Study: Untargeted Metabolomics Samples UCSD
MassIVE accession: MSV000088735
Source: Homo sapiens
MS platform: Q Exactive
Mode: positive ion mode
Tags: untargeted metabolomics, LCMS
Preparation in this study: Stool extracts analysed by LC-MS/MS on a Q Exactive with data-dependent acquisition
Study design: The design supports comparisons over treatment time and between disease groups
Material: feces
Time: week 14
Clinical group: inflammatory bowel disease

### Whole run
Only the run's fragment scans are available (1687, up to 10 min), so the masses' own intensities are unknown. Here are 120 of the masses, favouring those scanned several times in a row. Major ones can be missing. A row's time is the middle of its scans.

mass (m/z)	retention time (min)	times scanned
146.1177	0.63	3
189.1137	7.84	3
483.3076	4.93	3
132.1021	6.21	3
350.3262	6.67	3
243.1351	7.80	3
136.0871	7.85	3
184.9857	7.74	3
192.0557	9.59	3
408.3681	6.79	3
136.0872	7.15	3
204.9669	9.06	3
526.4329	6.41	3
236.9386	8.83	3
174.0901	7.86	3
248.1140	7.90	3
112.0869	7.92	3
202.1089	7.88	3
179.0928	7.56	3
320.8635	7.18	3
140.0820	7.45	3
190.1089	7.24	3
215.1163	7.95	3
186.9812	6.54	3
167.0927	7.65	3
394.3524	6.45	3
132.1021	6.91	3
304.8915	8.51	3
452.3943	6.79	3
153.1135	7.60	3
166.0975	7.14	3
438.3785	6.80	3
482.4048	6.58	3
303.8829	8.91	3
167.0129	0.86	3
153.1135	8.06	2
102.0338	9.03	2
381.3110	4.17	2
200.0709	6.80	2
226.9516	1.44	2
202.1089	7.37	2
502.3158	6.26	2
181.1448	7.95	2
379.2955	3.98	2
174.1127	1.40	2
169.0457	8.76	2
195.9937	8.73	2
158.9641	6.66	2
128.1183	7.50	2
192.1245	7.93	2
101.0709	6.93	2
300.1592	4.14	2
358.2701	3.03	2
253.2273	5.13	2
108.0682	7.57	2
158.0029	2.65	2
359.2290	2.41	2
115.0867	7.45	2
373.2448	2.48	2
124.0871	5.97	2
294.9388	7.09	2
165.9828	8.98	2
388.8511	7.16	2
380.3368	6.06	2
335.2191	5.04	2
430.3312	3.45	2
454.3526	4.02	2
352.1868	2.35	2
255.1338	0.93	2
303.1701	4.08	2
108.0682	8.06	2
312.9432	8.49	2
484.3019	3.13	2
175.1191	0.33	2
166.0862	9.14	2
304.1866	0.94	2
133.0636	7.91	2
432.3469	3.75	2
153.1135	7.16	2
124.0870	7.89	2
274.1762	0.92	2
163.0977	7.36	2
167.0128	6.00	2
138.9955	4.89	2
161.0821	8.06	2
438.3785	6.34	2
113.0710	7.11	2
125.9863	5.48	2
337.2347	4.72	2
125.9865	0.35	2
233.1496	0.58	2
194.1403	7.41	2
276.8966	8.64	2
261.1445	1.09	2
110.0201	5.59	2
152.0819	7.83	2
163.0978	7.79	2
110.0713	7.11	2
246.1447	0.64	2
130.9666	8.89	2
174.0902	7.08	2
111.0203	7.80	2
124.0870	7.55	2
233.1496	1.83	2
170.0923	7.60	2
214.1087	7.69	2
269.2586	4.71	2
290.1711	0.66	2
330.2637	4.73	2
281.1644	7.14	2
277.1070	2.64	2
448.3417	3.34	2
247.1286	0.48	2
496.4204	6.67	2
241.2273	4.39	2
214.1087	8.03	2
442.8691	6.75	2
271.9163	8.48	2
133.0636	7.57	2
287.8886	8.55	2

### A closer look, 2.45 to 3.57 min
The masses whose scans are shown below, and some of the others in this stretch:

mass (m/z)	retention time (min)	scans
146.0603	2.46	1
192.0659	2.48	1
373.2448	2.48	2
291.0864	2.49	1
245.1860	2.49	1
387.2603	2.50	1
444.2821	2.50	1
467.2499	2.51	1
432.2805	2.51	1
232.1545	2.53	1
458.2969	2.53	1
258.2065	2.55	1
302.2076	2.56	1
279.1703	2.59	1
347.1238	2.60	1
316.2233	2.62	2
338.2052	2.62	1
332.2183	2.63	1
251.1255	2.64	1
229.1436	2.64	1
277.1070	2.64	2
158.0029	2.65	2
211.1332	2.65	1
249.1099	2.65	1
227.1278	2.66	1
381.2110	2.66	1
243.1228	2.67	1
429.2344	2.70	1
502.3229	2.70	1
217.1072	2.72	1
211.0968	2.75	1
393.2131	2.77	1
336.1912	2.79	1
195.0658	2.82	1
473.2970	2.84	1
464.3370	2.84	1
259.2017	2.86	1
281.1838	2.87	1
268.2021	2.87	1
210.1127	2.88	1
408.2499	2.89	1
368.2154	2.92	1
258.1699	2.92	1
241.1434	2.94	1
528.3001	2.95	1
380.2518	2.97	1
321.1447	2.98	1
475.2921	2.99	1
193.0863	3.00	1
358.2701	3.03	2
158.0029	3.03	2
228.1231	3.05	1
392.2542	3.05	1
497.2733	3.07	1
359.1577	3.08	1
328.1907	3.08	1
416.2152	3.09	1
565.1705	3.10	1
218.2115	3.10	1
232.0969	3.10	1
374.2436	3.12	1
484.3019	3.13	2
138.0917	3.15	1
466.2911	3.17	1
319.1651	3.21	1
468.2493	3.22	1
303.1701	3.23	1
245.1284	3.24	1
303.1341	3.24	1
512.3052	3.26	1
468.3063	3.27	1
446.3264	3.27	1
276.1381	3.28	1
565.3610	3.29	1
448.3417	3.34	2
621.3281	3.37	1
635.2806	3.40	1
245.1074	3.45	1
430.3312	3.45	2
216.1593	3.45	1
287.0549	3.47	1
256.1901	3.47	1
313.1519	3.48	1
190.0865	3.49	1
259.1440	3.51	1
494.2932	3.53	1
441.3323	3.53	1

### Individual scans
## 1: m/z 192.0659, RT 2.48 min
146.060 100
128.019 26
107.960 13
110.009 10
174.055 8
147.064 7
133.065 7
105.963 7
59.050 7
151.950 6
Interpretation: Ion C10H10NO3+, likely [M+H]+ of C10H9NO3; structure open.
Candidates for C10H9NO3 [M+H]+, with the chance of each:
- 5-hydroxyindole-3-acetic acid, O=C(O)Cc1c[nH]c2ccc(O)cc12 0.21
- (2-oxo-2,3-dihydro-1H-indol-3-yl)acetic acid, O=C(O)CC1C(O)=Nc2ccccc21 0.09
- other 0.70
Fragment ions:
- 133.065 = C9H9O+ loss of CHNO2
- 146.060 = C9H8NO+ loss of CH2O2
- 174.055 = C10H8NO2+ loss of H2O

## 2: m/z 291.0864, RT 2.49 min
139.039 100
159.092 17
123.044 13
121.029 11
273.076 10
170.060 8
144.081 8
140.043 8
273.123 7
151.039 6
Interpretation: Ion C15H15O6+, likely [M+H]+ of C15H14O6; structure open.
Candidates for C15H14O6 [M+H]+, with the chance of each:
- epicatechin, Oc1cc(O)c2c(c1)OC(c1ccc(O)c(O)c1)C(O)C2 0.07
- Robinetinidol, Oc1ccc2c(c1)OC(c1cc(O)c(O)c(O)c1)C(O)C2 0.04
- other 0.89
Fragment ions:
- 121.029 = C7H5O2+
- 123.044 = C7H7O2+
- 139.039 = C7H7O3+
- 151.039 = C8H7O3+
- 273.076 = C15H13O5+ loss of H2O

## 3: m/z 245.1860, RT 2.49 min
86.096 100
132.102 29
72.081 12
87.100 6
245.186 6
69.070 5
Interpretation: Putatively H-Leu-Ile-OH (C12H24N2O3, [M+H]+): CCC(C)C(NC(=O)C(N)CC(C)C)C(=O)O No standard was run, so an isomer is possible.
Fragment ions:
- 69.070 = C5H9+
- 72.081 = C4H10N+
- 86.096 = C5H12N+
- 132.102 = C6H14NO2+
- 245.186 = C12H25N2O3+ (precursor)

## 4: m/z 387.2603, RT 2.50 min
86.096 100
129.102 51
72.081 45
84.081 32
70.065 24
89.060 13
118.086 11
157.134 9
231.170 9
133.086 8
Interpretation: Ion C18H35N4O5+, likely [M+H]+ of C18H34N4O5; structure open.
Fragment ions:
- 70.065 = C4H8N+
- 72.081 = C4H10N+
- 84.081 = C5H10N+
- 86.096 = C5H12N+
- 118.086 = C5H12NO2+
- 129.102 = C6H13N2O+
- 157.134 = C8H17N2O+
- 231.170 = C11H23N2O3+

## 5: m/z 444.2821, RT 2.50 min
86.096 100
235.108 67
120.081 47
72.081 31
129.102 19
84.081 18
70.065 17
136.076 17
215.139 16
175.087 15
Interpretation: Ion C20H38N5O6+, likely [M+H]+ of C20H37N5O6; structure open. This scan alone may not settle the call.
Fragment ions:
- 70.065 = C4H8N+
- 72.081 = C4H10N+
- 84.081 = C5H10N+
- 86.096 = C5H12N+
- 120.081 = C8H10N+
- 129.102 = C6H13N2O+
- 136.076 = C8H10NO+
- 175.087 = C10H11N2O+
- 215.139 = C10H19N2O3+
- 235.108 = C12H15N2O3+

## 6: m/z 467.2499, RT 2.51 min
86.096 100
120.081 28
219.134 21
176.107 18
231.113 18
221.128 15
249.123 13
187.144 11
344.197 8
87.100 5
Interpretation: Ion C22H35N4O7+, likely [M+H]+ of C22H34N4O7; structure open.
Candidates for C22H34N4O7 [M+H]+, with the chance of each:
- CCC(C)C(NC(=O)C(NC(=O)C(N)Cc1ccccc1)C(C)O)C(=O)NC(CO)C(=O)O (in silico) 0.15
- other 0.85
Fragment ions:
- 86.096 = C5H12N+
- 120.081 = C8H10N+
- 176.107 = C11H14NO+
- 187.144 = C9H19N2O2+
- 219.134 = C9H19N2O4+
- 221.128 = C12H17N2O2+
- 231.113 = C13H15N2O2+
- 249.123 = C13H17N2O3+
- 344.197 = C19H26N3O3+

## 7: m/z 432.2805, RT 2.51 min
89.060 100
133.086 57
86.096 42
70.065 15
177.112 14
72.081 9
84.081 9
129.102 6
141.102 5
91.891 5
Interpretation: Ion formula C18H42NO10+; adduct and structure open.
Fragment ions:
- 89.060 = C4H9O2+
- 133.086 = C6H13O3+
- 177.112 = C8H17O4+

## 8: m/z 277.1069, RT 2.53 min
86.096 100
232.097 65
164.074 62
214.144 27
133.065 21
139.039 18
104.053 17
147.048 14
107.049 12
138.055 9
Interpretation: Small ions: 139.039 C7H7O3+, 138.055 C7H8NO2+, 107.049 C7H7O+, 86.096 C5H12N+. Commonly read as 86.096 (leucine or isoleucine immonium), though other structures fit.

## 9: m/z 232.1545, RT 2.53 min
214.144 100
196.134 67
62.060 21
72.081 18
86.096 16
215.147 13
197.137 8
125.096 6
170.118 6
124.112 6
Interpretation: Ion formula C11H22NO4+; adduct and structure open.
Fragment ions:
- 62.060 = C2H8NO+
- 72.081 = C4H10N+
- 86.096 = C5H12N+
- 124.112 = C8H14N+
- 125.096 = C8H13O+
- 170.118 = C9H16NO2+ loss of C2H6O2
- 196.134 = C11H18NO2+ loss of 2 H2O
- 214.144 = C11H20NO3+ loss of H2O

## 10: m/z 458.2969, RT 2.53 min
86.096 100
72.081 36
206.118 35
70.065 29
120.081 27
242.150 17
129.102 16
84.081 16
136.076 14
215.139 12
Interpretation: Ion C21H40N5O6+, likely [M+H]+ of C21H39N5O6; structure open.
Candidates for C21H39N5O6 [M+H]+, with the chance of each:
- CCC(C)C(N)C(=O)NC(CCC(N)=O)C(=O)NC(C(=O)NC(C(=O)O)C(C)C)C(C)C (in silico) 0.06
- CC(C)CC(N)C(=O)NC(CCC(N)=O)C(=O)NC(C(=O)NC(C(=O)O)C(C)C)C(C)C (in silico) 0.04
- other 0.90
Fragment ions:
- 70.065 = C4H8N+
- 72.081 = C4H10N+
- 84.081 = C5H10N+
- 86.096 = C5H12N+
- 120.081 = C8H10N+
- 129.102 = C6H13N2O+
- 136.076 = C8H10NO+
- 206.118 = C12H16NO2+
- 215.139 = C10H19N2O3+
- 242.150 = C11H20N3O3+

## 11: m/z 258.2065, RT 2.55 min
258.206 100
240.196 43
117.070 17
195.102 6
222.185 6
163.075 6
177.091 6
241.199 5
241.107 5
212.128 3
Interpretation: Ion C14H28NO3+, likely [M+H]+ of C14H27NO3; structure open.
Candidates for C14H27NO3 [M+H]+, with the chance of each:
- CC1NC(CCCCCCCC(=O)O)CCC1O 0.14
- other 0.86
Fragment ions:
- 117.070 = C9H9+
- 222.185 = C14H24NO+ loss of 2 H2O
- 240.196 = C14H26NO2+ loss of H2O
- 258.206 = C14H28NO3+ (precursor)

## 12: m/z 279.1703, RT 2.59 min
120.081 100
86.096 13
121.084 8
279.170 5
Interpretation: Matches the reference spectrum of H-Phe-Leu-OH. Formula C15H22N2O3, ion [M+H]+, structure CC(C)CC(NC(=O)C(N)Cc1ccccc1)C(=O)O. Could also be Phenylalanylisoleucine (CCC(C)C(NC(=O)C(N)Cc1ccccc1)C(=O)O).
Fragment ions:
- 86.096 = C5H12N+
- 120.081 = C8H10N+
- 279.170 = C15H23N2O3+ (precursor)

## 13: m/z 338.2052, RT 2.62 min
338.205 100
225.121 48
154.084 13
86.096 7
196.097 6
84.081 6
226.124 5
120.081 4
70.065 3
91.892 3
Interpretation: Ion C15H29N3NaO4+, likely [M+Na]+ of C15H29N3O4; structure open.
Fragment ions:
- 70.065 = C4H8N+
- 84.081 = C5H10N+
- 86.096 = C5H12N+
- 120.081 = C8H10N+
- 154.084 = C6H13NNaO2+
- 196.097 = C10H14NO3+
- 225.121 = C9H18N2NaO3+
- 338.205 = C15H29N3NaO4+ (precursor)

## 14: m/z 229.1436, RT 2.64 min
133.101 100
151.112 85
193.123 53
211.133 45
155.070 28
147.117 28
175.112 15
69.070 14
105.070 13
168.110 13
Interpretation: Ion C12H21O4+, likely [M+H]+ of C12H20O4; structure open.
Candidates for C12H20O4 [M+H]+, with the chance of each:
- 11-hydroxy-9,10-dihydrojasmonic acid, CC(O)CCCC1C(=O)CCC1CC(=O)O 0.09
- 12-hydroxy-9,10-dihydrojasmonic acid, O=C(O)CC1CCC(=O)C1CCCCCO 0.06
- CCC(O)CCC1C(=O)CCC1CC(=O)O (in silico) 0.03
- other 0.82
Fragment ions:
- 69.070 = C5H9+
- 105.070 = C8H9+
- 133.101 = C10H13+
- 147.117 = C11H15+
- 151.112 = C10H15O+ loss of C2H6O3
- 155.070 = C8H11O3+ loss of C4H10O
- 175.112 = C12H15O+ loss of 3 H2O
- 193.123 = C12H17O2+ loss of 2 H2O
- 211.133 = C12H19O3+ loss of H2O

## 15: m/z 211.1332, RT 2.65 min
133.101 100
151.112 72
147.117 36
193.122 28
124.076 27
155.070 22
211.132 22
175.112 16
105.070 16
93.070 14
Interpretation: Elutes with scan 14, and together they fit one molecule, C12H20O4, as [M+H]+ there and [M+H-H2O]+ here. From this scan alone: Tentative: Jasmonic acid (C12H18O3, [M+H]+), C(C(=O)O)C1CCC(=O)C1CC=CCC, or a close isomer.
Fragment ions:
- 93.070 = C7H9+
- 105.070 = C8H9+
- 133.101 = C10H13+ loss of C2H6O3
- 147.117 = C11H15+ loss of CH2O2 + H2O
- 151.112 = C10H15O+ loss of C2H4O2
- 155.070 = C8H11O3+ loss of C4H8
- 175.112 = C12H15O+ loss of 2 H2O
- 193.122 = C12H17O2+ loss of H2O
- 211.132 = C12H19O3+ (precursor)

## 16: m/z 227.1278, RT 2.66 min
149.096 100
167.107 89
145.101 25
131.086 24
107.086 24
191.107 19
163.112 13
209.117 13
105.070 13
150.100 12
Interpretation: Ion C12H19O4+, likely [M+H]+ of C12H18O4; structure open.
Fragment ions:
- 105.070 = C8H9+
- 107.086 = C8H11+
- 131.086 = C10H11+
- 145.101 = C11H13+
- 149.096 = C10H13O+ loss of C2H6O3
- 163.112 = C11H15O+ loss of CH2O2 + H2O
- 167.107 = C10H15O2+ loss of C2H4O2
- 191.107 = C12H15O2+ loss of 2 H2O
- 209.117 = C12H17O3+ loss of H2O

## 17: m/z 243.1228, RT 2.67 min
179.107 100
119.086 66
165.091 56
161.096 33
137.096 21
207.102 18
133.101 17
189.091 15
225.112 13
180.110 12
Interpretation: Ion C12H19O5+, likely [M+H]+ of C12H18O5; structure open.
Fragment ions:
- 119.086 = C9H11+
- 133.101 = C10H13+
- 137.096 = C9H13O+
- 161.096 = C11H13O+
- 165.091 = C10H13O2+ loss of C2H6O3
- 179.107 = C11H15O2+ loss of CH2O2 + H2O
- 189.091 = C12H13O2+ loss of 3 H2O
- 207.102 = C12H15O3+ loss of 2 H2O
- 225.112 = C12H17O4+ loss of H2O

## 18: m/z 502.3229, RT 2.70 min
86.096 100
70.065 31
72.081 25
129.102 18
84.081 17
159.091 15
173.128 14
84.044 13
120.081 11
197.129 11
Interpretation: Best ion formula, uncertain: C23H44N5O7+.
Fragment ions:
- 70.065 = C4H8N+
- 72.081 = C4H10N+
- 84.044 = C4H6NO+
- 84.081 = C5H10N+
- 86.096 = C5H12N+
- 120.081 = C8H10N+
- 129.102 = C6H13N2O+
- 159.091 = C10H11N2+
- 173.128 = C8H17N2O2+
- 197.129 = C10H17N2O2+

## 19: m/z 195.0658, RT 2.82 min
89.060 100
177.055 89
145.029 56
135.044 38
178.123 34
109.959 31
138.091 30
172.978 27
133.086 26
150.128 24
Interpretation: Best ion formula, uncertain: C10H11O4+.

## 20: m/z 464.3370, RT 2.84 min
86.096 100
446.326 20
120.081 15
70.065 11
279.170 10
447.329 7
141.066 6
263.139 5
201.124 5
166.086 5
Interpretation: Ion C27H46NO5+, likely [M+H]+ of C27H45NO5; structure open.
Candidates for C27H45NO5 [M+H]+, with the chance of each:
- CC1CCC2N(C1)CC1C(C(O)CC3(O)C1CC1C3CC(O)C3CC(O)CCC31C)C2(C)O 0.17
- other 0.83
Fragment ions:
- 70.065 = C4H8N+
- 86.096 = C5H12N+
- 120.081 = C8H10N+
- 166.086 = C9H12NO2+
- 446.326 = C27H44NO4+ loss of H2O

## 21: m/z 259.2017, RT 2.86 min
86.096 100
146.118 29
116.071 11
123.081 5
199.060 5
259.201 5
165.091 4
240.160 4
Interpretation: Likely Leu-leu-ome, COC(=O)C(CC(C)C)NC(=O)C(N)CC(C)C or a close isomer (C13H26N2O3, [M+H]+).
Candidates for C13H26N2O3 [M+H]+, with the chance of each:
- Leu-leu-ome, COC(=O)C(CC(C)C)NC(=O)C(N)CC(C)C 0.49
- other 0.51
Fragment ions:
- 86.096 = C5H12N+
- 116.071 = C5H10NO2+
- 123.081 = C8H11O+
- 146.118 = C7H16NO2+
- 259.201 = C13H27N2O3+ (precursor)

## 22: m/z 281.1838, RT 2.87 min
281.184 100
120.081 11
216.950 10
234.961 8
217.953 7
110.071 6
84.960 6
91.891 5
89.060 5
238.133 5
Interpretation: Appears at about the same time as scan 21, and the two masses fit one molecule, C13H26N2O3, as [M+H]+ there and [M+Na]+ here. So this ion is probably C13H26N2NaO3+.

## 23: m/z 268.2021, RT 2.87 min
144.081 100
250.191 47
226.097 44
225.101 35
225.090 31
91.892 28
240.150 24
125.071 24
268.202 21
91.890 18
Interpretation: Mass differences fit H2O to 250.191. Small ions: 125.071 C6H9N2O+.

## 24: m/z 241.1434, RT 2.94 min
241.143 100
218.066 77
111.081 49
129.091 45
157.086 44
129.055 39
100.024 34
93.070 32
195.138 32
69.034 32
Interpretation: Best ion formula, uncertain: C13H21O4+.
Fragment ions:
- 69.034 = C4H5O+
- 93.070 = C7H9+
- 111.081 = C7H11O+
- 129.055 = C6H9O3+
- 129.091 = C7H13O2+
- 157.086 = C8H13O3+ loss of C5H8O
- 195.138 = C12H19O2+ loss of CH2O2
- 241.143 = C13H21O4+ (precursor)

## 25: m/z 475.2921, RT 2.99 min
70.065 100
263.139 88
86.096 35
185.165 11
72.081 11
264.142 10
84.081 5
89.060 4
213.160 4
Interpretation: Small ions: 86.096 C5H12N+, 84.081 C5H10N+, 72.081 C4H10N+, 70.065 C4H8N+. Commonly read as 86.096 (leucine or isoleucine immonium), 70.065 (proline immonium), though other structures fit. Formula candidates: C25H39N4O5+, score 0.08.

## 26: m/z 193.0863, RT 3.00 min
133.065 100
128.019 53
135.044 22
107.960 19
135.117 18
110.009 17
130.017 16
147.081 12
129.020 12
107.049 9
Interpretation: Best ion formula, uncertain: C11H13O3+. Much of the strong signal is not assigned to this ion.

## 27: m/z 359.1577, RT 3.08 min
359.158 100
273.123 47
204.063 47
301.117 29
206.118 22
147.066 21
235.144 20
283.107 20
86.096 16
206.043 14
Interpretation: Ion C17H24N2NaO5+, likely [M+Na]+ of C17H24N2O5; structure open. This scan alone may not settle the call.
Fragment ions:
- 86.096 = C5H12N+
- 147.066 = C6H11O4+
- 204.063 = C9H11NNaO3+
- 206.043 = C8H9NNaO4+
- 206.118 = C12H16NO2+
- 235.144 = C13H19N2O2+
- 273.123 = C15H17N2O3+
- 301.117 = C14H18N2NaO4+ loss of C3H6O
- 359.158 = C17H24N2NaO5+ (precursor)

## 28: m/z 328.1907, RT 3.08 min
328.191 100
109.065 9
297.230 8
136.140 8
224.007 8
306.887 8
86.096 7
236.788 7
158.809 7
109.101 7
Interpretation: Best ion formula, uncertain: C20H26NO3+.

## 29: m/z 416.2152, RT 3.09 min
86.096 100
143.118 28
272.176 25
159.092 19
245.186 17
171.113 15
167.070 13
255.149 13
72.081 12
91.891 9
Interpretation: Small ions: 171.113 C8H15N2O2+, 159.092 C10H11N2+, 143.118 C7H15N2O+, 86.096 C5H12N+, 72.081 C4H10N+. Commonly read as 159.092 (tryptophan immonium), 86.096 (leucine or isoleucine immonium), though other structures fit. Formula candidates: C20H31N3NaO5+, score 0.13.

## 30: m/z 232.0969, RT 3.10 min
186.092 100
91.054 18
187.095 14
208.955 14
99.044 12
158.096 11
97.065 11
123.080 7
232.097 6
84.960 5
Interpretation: Ion C13H14NO3+, likely [M+H]+ of C13H13NO3; structure open.
Fragment ions:
- 91.054 = C7H7+
- 97.065 = C6H9O+
- 99.044 = C5H7O2+
- 123.080 = C8H11O+
- 158.096 = C11H12N+ loss of C2H2O3
- 186.092 = C12H12NO+ loss of CH2O2
- 232.097 = C13H14NO3+ (precursor)

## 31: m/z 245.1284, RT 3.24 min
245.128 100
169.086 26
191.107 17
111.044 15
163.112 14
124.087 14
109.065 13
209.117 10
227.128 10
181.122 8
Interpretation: Best ion formula, uncertain: C14H17N2O2+. This spectrum alone may not be enough to confirm it.
Candidates for C14H16N2O2 [M+H]+, with the chance of each:
- CC1(C)NC(C(=O)O)Cc2c1[nH]c1ccccc21 0.25
- CCC1NC(C(=O)O)Cc2c1[nH]c1ccccc21 0.17
- other 0.58
Fragment ions:
- 109.065 = C7H9O+
- 111.044 = C6H7O2+
- 163.112 = C11H15O+ loss of C3H2N2O
- 191.107 = C12H15O2+ loss of C2H2N2
- 245.128 = C14H17N2O2+ (precursor)

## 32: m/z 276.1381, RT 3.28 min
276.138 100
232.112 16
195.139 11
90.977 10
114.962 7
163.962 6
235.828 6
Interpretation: Best ion formula, uncertain: C19H18NO+. This scan alone may not settle the call.

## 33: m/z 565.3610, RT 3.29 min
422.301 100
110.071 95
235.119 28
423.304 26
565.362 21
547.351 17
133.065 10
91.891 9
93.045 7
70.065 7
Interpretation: Mass differences fit H2O to 547.351. Small ions: 110.071 C5H8N3+, 93.045 C5H5N2+, 70.065 C4H8N+. Commonly read as 110.071 (histidine immonium), though other structures fit.

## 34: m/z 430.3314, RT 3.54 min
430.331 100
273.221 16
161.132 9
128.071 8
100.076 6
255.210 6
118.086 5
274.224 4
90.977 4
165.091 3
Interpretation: Ion formula C27H44NO3+; adduct and structure open.
Fragment ions:
- 100.076 = C5H10NO+
- 118.086 = C5H12NO2+
- 128.071 = C6H10NO2+
- 161.132 = C12H17+
- 165.091 = C10H13O2+
- 255.210 = C19H27+
- 273.221 = C19H29O+
- 430.331 = C27H44NO3+ (precursor)

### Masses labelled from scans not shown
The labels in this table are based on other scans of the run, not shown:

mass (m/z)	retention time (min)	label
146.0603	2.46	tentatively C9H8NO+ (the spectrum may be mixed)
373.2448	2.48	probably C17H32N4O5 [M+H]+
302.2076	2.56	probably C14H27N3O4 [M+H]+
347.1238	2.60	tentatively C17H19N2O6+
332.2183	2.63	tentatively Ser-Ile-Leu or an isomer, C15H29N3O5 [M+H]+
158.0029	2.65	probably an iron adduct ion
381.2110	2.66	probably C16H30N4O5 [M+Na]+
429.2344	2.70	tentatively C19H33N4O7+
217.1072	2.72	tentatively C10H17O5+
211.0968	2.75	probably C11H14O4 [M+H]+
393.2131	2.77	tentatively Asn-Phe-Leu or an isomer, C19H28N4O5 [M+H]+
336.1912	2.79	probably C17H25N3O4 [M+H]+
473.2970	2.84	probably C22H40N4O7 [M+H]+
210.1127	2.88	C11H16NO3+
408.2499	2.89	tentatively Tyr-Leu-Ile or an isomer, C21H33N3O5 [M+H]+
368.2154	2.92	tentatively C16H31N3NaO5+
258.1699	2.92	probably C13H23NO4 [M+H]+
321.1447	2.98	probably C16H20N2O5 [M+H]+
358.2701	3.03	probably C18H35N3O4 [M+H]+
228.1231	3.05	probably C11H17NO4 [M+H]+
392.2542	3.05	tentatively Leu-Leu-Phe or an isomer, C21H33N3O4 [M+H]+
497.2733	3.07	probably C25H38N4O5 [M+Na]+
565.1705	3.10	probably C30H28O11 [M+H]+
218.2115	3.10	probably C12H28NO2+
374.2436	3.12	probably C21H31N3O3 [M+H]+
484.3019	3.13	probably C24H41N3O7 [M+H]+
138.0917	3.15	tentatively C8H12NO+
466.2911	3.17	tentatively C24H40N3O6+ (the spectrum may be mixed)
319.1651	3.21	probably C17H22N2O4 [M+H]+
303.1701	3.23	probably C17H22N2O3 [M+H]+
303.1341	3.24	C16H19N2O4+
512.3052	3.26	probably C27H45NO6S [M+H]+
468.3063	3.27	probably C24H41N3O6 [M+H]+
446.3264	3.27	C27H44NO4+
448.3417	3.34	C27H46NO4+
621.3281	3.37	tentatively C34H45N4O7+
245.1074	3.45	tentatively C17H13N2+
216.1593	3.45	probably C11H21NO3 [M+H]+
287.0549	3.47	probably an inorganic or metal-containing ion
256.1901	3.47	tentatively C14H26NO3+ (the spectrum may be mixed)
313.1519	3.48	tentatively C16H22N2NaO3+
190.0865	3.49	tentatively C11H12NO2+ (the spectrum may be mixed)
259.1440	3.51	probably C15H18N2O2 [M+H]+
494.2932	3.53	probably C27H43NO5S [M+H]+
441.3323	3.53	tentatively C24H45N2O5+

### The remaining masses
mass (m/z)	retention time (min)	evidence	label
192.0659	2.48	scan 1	probably C10H9NO3 [M+H]+
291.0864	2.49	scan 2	probably C15H14O6 [M+H]+
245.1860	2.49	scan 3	putatively H-Leu-Ile-OH or an isomer, C12H24N2O3 [M+H]+
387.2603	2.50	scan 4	probably C18H34N4O5 [M+H]+
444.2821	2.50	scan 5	probably C20H37N5O6 [M+H]+
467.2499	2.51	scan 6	probably C22H34N4O7 [M+H]+
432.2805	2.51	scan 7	C18H42NO10+
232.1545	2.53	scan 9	C11H22NO4+
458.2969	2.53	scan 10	probably C21H39N5O6 [M+H]+
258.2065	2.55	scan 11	probably C14H27NO3 [M+H]+
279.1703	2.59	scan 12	putatively H-Phe-Leu-OH or an isomer, C15H22N2O3 [M+H]+
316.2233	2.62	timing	probably [M+H]+ of the molecule that gives 338.2052 (C15H29N3O4)
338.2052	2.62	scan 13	probably C15H29N3O4 [M+Na]+
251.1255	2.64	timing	probably [M+Na]+ of the molecule that gives 229.1436 (C12H20O4)
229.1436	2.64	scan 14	probably C12H20O4 [M+H]+
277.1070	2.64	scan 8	no label
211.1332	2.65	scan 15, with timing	tentatively Jasmonic acid or an isomer, C12H18O3 [M+H]+, though it may just be [M+H-H2O]+ of the molecule that gives 229.1436 (C12H20O4)
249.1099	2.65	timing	probably [M+Na]+ of the molecule that gives 227.1278 (C12H18O4)
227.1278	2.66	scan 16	probably C12H18O4 [M+H]+
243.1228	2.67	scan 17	probably C12H18O5 [M+H]+
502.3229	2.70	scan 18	tentatively C23H44N5O7+
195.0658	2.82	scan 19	tentatively C10H11O4+
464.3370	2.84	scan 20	probably C27H45NO5 [M+H]+
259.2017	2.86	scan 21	likely Leu-leu-ome or an isomer, C13H26N2O3 [M+H]+
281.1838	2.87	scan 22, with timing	probably [M+Na]+ of the molecule that gives 259.2017 (likely Leu-leu-ome or an isomer)
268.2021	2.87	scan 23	no label
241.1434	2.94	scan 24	tentatively C13H21O4+
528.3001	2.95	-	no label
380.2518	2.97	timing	probably [M+Na]+ of the molecule that gives 358.2701 (C18H35N3O4)
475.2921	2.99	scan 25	no label
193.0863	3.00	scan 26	tentatively C11H13O3+ (the spectrum may be mixed)
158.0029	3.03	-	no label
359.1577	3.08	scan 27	probably C17H24N2O5 [M+Na]+
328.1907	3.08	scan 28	tentatively C20H26NO3+
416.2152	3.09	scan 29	no label
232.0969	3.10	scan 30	probably C13H13NO3 [M+H]+
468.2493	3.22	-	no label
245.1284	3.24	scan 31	tentatively C14H17N2O2+
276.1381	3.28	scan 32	tentatively C19H18NO+
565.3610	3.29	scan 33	no label
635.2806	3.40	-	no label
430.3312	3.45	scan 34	C27H44NO3+

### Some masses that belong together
- At 2.62 min, 2 masses probably come from one molecule, C15H29N3O4: 338.2052 [M+Na]+ and 316.2233 [M+H]+.
- At 2.64 min, 2 masses probably come from one molecule, C12H20O4: 229.1436 [M+H]+ and 251.1255 [M+Na]+.
- At 2.66 min, 2 masses probably come from one molecule, C12H18O4: 227.1278 [M+H]+ and 249.1099 [M+Na]+.
- At 2.86 min, 2 masses probably come from one molecule, likely Leu-leu-ome or an isomer (C13H26N2O3): 259.2017 [M+H]+ and 281.1838 [M+Na]+.
- At 3.03 min, 2 masses probably come from one molecule, C18H35N3O4: 358.2701 [M+H]+ and 380.2518 [M+Na]+.